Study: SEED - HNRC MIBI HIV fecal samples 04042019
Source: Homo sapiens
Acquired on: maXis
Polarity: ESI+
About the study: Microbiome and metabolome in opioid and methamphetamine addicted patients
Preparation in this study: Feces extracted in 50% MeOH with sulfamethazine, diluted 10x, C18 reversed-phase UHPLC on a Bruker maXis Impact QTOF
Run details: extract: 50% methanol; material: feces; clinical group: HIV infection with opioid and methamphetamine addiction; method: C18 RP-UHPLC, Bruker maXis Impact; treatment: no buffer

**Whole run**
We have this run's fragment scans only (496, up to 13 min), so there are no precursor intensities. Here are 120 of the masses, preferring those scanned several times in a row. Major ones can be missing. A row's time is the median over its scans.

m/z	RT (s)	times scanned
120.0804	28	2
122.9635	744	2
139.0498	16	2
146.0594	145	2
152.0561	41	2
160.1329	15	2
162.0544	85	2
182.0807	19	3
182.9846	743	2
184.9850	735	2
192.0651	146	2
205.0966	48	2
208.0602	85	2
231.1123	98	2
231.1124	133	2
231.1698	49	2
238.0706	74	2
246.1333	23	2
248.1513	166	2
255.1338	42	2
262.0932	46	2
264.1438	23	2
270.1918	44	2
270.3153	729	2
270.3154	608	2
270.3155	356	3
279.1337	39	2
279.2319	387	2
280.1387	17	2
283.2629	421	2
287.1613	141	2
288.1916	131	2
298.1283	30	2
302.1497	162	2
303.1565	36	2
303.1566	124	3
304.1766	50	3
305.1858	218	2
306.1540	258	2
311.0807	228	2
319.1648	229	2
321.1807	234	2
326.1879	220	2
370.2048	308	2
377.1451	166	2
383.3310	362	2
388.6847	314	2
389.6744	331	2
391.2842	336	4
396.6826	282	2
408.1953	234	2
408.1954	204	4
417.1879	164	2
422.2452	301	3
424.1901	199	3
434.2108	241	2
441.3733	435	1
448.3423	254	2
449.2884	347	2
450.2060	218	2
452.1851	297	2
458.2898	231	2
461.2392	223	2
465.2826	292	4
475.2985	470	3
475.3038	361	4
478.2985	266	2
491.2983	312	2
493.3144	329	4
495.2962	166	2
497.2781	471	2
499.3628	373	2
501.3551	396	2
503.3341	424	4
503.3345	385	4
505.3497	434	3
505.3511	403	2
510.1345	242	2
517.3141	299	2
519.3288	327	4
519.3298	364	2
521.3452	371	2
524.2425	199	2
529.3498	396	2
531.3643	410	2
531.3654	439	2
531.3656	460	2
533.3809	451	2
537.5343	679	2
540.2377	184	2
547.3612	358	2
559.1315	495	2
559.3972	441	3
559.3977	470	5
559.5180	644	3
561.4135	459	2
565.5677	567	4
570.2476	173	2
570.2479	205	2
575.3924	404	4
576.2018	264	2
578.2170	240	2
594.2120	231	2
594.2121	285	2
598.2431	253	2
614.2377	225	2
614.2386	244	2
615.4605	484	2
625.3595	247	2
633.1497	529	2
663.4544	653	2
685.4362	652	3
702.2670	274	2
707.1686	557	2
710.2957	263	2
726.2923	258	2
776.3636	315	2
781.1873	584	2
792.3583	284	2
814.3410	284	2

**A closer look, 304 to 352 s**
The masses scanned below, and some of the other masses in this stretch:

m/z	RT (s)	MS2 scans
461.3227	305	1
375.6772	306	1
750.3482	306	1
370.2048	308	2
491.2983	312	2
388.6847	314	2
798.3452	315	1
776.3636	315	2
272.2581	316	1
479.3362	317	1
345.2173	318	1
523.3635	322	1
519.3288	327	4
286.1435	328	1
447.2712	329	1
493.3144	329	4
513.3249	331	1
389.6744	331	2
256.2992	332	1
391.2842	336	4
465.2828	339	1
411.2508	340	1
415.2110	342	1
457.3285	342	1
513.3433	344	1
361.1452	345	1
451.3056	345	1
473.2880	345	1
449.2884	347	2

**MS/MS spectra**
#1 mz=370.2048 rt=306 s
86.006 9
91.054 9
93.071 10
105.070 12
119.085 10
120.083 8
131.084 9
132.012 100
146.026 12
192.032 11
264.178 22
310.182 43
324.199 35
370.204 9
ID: Ion formula probably C19H32NO4S+. Estimated probability 0.62.
Peaks: 86.006 = C3H4NS+ | 91.054 = C7H7+ | 105.070 = C8H9+ | 119.085 = C9H11+ | 120.083 = C5H14NS+ | 132.012 = C4H6NO2S+ | 146.026 = C5H8NO2S+ | 192.032 = C6H10NO4S+ | 264.178 = C16H26NS+ | 310.182 = C17H28NO2S+ (loss of C2H4O2) | 324.199 = C18H30NO2S+ (loss of CH2O2) | 370.204 = C19H32NO4S+ precursor

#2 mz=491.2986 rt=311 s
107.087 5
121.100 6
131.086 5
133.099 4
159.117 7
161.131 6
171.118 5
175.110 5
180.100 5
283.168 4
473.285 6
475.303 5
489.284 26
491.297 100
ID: Ion formula probably C26H44NaO7+. A better scan would help confirm this.

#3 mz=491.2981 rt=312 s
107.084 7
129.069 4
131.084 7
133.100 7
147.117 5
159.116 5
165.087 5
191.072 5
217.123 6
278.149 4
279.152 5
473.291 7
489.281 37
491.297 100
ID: Ion formula probably C26H44NaO7+. A better scan would help confirm this.

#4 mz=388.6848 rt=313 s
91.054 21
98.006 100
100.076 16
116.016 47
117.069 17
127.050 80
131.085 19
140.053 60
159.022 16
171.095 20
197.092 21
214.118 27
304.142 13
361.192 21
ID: Fragments with one fitting formula: 131.085 C10H11+, 127.050 C5H7N2O2+, 117.069 C9H9+, 100.076 C5H10NO+, 91.054 C7H7+. Commonly read as 91.054 (benzyl or tropylium), though other structures fit.

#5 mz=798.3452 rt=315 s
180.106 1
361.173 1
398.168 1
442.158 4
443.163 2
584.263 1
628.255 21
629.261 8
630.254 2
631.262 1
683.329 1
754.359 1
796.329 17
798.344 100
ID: [M+Na]+ of C40H53N7O5S2, probably Cobicistat, CC(C)c1nc(CN(C)C(=O)NC(CCN2CCOCC2)C(=O)NC(CCC(Cc2ccccc2)NC(=O)OCc2cncs2)Cc2ccccc2)cs1. Estimated probability 0.90.
Candidates for C40H53N7O5S2 [M+Na]+, with the chance of each: Cobicistat, CC(C)c1nc(CN(C)C(=O)NC(CCN2CCOCC2)C(=O)NC(CCC(Cc2ccccc2)NC(=O)OCc2cncs2)Cc2ccccc2)cs1, p=0.90 | not listed, p=0.10

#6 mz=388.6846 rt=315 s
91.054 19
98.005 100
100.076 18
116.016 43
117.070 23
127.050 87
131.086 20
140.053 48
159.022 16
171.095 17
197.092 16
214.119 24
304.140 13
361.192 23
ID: Fragments with one fitting formula: 131.086 C10H11+, 127.050 C5H7N2O2+, 117.070 C9H9+, 100.076 C5H10NO+, 91.054 C7H7+. Commonly read as 91.054 (benzyl or tropylium), though other structures fit.

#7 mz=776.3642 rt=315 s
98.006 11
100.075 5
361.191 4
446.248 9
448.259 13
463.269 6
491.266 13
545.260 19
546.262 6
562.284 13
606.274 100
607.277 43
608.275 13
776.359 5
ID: Elutes with scan 5, and the two masses fit one molecule, C40H53N7O5S2, as [M+Na]+ there and [M+H]+ here. Cobicistat, CC(C)c1nc(CN(C)C(=O)NC(CCN2CCOCC2)C(=O)NC(CCC(Cc2ccccc2)NC(=O)OCc2cncs2)Cc2ccccc2)cs1; C40H53N7O5S2, [M+H]+. No standard was run. Estimated probability 0.93.
Candidates for C40H53N7O5S2 [M+H]+, with the chance of each: Cobicistat, CC(C)c1nc(CN(C)C(=O)NC(CCN2CCOCC2)C(=O)NC(CCC(Cc2ccccc2)NC(=O)OCc2cncs2)Cc2ccccc2)cs1, p=0.93 | not listed, p=0.07
Peaks: 98.006 = C4H4NS+ from *Cc1cncs1 | 100.075 = C5H10NO+ methylene-morpholinium | 776.359 = C40H54N7O5S2+ precursor

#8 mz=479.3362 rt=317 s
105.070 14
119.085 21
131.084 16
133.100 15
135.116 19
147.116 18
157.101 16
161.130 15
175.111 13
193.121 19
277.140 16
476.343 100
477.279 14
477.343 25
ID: Ion formula probably C28H47O6+. Estimated probability 0.77.
Peaks: 105.070 = C8H9+ | 119.085 = C9H11+ | 131.084 = C10H11+ | 133.100 = C10H13+ | 135.116 = C10H15+ | 147.116 = C11H15+ | 157.101 = C12H13+ | 175.111 = C12H15O+ | 193.121 = C12H17O2+

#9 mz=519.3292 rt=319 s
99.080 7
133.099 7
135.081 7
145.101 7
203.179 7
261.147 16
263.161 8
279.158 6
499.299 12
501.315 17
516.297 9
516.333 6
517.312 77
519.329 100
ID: Ion formula probably C28H48NaO7+.

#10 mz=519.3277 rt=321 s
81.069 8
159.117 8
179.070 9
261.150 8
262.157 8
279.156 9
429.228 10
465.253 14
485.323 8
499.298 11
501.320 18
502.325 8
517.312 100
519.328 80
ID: Ion formula probably C28H48NaO7+. A better scan would help confirm this.

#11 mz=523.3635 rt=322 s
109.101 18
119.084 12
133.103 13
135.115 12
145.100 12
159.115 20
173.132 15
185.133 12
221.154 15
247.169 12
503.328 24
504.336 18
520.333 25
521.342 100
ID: Ion formula probably C30H51O7+.

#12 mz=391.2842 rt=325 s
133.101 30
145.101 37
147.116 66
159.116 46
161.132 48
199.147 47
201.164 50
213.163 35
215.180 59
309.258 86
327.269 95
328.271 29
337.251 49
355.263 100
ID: Putatively 12-Ketolithocholic acid (C24H38O4, [M+H]+): CC(CCC(=O)O)C1CCC2C3CCC4CC(O)CCC4(C)C3CC(=O)C12C.
Peaks: 133.101 = C10H13+ | 145.101 = C11H13+ | 147.116 = C11H15+ | 159.116 = C12H15+ | 161.132 = C12H17+ | 199.147 = C15H19+ | 201.164 = C15H21+ | 213.163 = C16H21+ | 215.180 = C16H23+ | 309.258 = C23H33+ | 337.251 = C24H33O+ (loss of 3 H2O) | 355.263 = C24H35O2+ (loss of 2 H2O)

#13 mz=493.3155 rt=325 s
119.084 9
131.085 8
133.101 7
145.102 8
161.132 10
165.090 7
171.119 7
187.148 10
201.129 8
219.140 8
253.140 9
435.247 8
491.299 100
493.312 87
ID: Ion formula probably C28H45O7+.

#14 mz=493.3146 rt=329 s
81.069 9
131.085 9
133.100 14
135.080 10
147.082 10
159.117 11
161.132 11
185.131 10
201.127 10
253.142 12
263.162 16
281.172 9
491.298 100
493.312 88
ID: Fragments with one fitting formula: 161.132 C12H17+, 159.117 C12H15+, 135.080 C9H11O+, 131.085 C10H11+, 81.069 C6H9+.

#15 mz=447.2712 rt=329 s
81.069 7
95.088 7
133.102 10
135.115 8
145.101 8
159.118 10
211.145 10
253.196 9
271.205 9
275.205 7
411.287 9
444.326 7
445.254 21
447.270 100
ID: Ion formula probably C24H40NaO6+.

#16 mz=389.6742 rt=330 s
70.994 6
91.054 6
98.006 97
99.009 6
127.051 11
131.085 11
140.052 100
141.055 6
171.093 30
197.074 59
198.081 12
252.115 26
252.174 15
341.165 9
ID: Fragments with one fitting formula: 131.085 C10H11+, 91.054 C7H7+.

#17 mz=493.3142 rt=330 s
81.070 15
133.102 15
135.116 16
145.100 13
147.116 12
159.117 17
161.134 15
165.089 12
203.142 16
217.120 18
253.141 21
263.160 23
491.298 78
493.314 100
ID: Ion formula probably C28H45O7+.

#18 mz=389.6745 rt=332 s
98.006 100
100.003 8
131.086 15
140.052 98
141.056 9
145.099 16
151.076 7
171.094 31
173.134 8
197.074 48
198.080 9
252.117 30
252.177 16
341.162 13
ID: Fragments with one fitting formula: 151.076 C9H11O2+, 100.003 C3H2NO3+.

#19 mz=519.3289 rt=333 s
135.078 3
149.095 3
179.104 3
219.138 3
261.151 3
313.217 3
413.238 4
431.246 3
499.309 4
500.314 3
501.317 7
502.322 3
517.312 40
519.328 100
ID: Ion formula probably C28H48NaO7+.

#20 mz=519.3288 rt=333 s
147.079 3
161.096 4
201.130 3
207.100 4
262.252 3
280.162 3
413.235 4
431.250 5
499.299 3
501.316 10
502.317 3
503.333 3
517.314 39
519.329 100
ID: Ion formula probably C28H48NaO7+.

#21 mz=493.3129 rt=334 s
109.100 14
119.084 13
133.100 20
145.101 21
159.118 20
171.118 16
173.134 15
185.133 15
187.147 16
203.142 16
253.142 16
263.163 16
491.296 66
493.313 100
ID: Fragments with one fitting formula: 145.101 C11H13+, 133.100 C10H13+, 109.100 C8H13+.

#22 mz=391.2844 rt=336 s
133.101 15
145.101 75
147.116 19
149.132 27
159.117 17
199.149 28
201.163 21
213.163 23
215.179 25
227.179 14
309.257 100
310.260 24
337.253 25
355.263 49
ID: [M+H]+, C24H38O4, CC(CCC(=O)O)C1CCC2C3CCC4CC(O)CCC4(C)C3CC(=O)C12C, 12-Ketolithocholic acid [level 2].
Peaks: 133.101 = C10H13+ | 145.101 = C11H13+ | 147.116 = C11H15+ | 149.132 = C11H17+ | 159.117 = C12H15+ | 201.163 = C15H21+ | 213.163 = C16H21+ | 215.179 = C16H23+ | 227.179 = C17H23+ | 309.257 = C23H33+ | 337.253 = C24H33O+ (loss of 3 H2O) | 355.263 = C24H35O2+ (loss of 2 H2O)

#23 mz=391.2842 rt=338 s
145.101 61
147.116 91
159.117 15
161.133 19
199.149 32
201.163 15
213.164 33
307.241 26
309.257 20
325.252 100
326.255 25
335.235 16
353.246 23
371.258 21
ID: [M+H]+ of C24H38O4; best candidate, uncertain: 12-Ketolithocholic acid, CC(CCC(=O)O)C1CCC2C3CCC4CC(O)CCC4(C)C3CC(=O)C12C. Estimated probability 0.51. Class: Steroids and steroid derivatives.
Candidates for C24H38O4 [M+H]+, with the chance of each: 12-Ketolithocholic acid, CC(CCC(=O)O)C1CCC2C3CCC4CC(O)CCC4(C)C3CC(=O)C12C, p=0.51 | 7beta-Hydroxy-12-oxo-5beta-cholan-24-oic Acid, CC(CCC(=O)O)C1CCC2C3C(O)CC4CCCCC4(C)C3CC(=O)C12C, p=0.04 | not listed, p=0.45
Peaks: 145.101 = C11H13+ | 147.116 = C11H15+ | 159.117 = C12H15+ | 201.163 = C15H21+ | 213.164 = C16H21+ | 307.241 = C23H31+ | 309.257 = C23H33+ | 325.252 = C23H33O+

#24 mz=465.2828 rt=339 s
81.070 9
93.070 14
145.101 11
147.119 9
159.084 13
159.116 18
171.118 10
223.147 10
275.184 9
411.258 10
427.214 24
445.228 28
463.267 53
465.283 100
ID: Fragments with one fitting formula: 159.116 C12H15+, 145.101 C11H13+, 93.070 C7H9+, 81.070 C6H9+.

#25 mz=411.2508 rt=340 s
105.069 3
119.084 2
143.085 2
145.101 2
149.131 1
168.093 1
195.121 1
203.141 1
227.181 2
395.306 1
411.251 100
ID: Ion formula probably C24H36NaO4+. Estimated probability 0.72.
Candidates for C24H36O4 [M+Na]+, with the chance of each: C=C1C=CCC2C1(C)CCC(C)C2(C)CCC(=CCOC(C)=O)COC(C)=O, p=0.05 | CC(=O)OCC=C(C)C=CC=C(C)C(CC1=C(C)CCCC1(C)C)OC(C)=O, p=0.05 | C=C1C=CCC2C1(C)CCC(C)C2(C)CC(OC(C)=O)C(C)=CCOC(C)=O (in silico), p=0.03 | not listed, p=0.87
Peaks: 105.069 = C8H9+ | 119.084 = C9H11+ | 143.085 = C11H11+ | 145.101 = C11H13+ | 149.131 = C11H17+ | 168.093 = C13H12+• | 203.141 = C12H20NaO+ | 411.251 = C24H36NaO4+ precursor

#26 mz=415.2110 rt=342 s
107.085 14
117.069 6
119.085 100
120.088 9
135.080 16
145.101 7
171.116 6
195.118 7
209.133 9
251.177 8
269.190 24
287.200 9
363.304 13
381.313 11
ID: Composition C24H31O6+; not identified further. Estimated probability 0.99.
Peaks: 107.085 = C8H11+ | 117.069 = C9H9+ | 119.085 = C9H11+ | 135.080 = C9H11O+ | 145.101 = C11H13+ | 171.116 = C13H15+ | 209.133 = C16H17+ | 269.190 = C19H25O+ | 287.200 = C19H27O2+

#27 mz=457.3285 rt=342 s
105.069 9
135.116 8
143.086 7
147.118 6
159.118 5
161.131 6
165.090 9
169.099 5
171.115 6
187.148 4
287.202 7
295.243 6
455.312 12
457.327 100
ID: Ion formula probably C29H45O4+. A better scan would help confirm this.

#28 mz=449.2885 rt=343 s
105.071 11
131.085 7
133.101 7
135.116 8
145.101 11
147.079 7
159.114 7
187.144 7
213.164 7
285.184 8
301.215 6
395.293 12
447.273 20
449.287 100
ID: Ion formula probably C26H41O6+.

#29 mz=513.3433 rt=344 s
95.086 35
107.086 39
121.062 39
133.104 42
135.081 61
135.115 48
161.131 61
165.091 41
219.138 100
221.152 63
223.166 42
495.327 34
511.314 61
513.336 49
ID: Fragments with one fitting formula: 165.091 C10H13O2+.

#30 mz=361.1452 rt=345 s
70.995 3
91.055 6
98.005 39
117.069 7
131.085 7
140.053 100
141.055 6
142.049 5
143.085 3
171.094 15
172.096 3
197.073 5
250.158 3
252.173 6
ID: Fragments with one fitting formula: 131.085 C10H11+, 117.069 C9H9+.

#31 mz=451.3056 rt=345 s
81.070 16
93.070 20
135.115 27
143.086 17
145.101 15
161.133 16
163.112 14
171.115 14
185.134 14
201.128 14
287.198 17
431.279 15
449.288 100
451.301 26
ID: Ion formula probably C26H43O6+.

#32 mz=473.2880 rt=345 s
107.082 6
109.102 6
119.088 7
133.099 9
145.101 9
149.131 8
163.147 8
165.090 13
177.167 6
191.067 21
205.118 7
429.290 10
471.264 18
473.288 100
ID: Ion formula probably C26H42NaO6+. This ion alone may not settle the call. Estimated probability 0.76.
Peaks: 145.101 = C11H13+ | 149.131 = C11H17+ | 163.147 = C12H19+ | 165.090 = C10H13O2+ | 191.067 = C9H12NaO3+ | 205.118 = C11H18NaO2+ | 473.288 = C26H42NaO6+ precursor

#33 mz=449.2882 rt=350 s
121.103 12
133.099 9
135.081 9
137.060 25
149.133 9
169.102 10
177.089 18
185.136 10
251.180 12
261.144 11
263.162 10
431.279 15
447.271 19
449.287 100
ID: Ion formula probably C26H41O6+.

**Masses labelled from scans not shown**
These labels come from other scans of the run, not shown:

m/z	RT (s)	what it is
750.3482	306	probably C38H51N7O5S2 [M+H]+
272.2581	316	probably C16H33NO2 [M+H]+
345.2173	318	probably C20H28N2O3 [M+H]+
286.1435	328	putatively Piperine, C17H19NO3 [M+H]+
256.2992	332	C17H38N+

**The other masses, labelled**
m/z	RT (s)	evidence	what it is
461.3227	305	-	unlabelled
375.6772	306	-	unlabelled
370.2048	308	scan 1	tentatively C19H32NO4S+
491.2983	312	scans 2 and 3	tentatively C26H44NaO7+
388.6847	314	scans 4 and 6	unlabelled
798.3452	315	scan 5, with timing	probably [M+Na]+ of the molecule that gives 776.3636 (Cobicistat)
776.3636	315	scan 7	Cobicistat, C40H53N7O5S2 [M+H]+
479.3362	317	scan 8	tentatively C28H47O6+
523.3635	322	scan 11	tentatively C30H51O7+
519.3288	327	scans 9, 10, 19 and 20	tentatively C28H48NaO7+
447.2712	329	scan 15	tentatively C24H40NaO6+
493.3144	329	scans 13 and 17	tentatively C28H45O7+
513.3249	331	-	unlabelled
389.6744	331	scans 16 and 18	unlabelled
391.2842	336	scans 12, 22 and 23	putatively 12-Ketolithocholic acid, C24H38O4 [M+H]+
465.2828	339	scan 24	unlabelled
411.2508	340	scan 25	tentatively C24H36NaO4+
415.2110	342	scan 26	C24H31O6+
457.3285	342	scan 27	tentatively C29H45O4+
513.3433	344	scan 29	unlabelled
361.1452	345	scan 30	unlabelled
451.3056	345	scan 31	tentatively C26H43O6+
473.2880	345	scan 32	tentatively C26H42NaO6+
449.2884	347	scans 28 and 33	tentatively C26H41O6+

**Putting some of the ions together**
- At 315 s, 2 masses probably come from one molecule, Cobicistat (C40H53N7O5S2): 776.3636 [M+H]+ and 798.3452 [M+Na]+.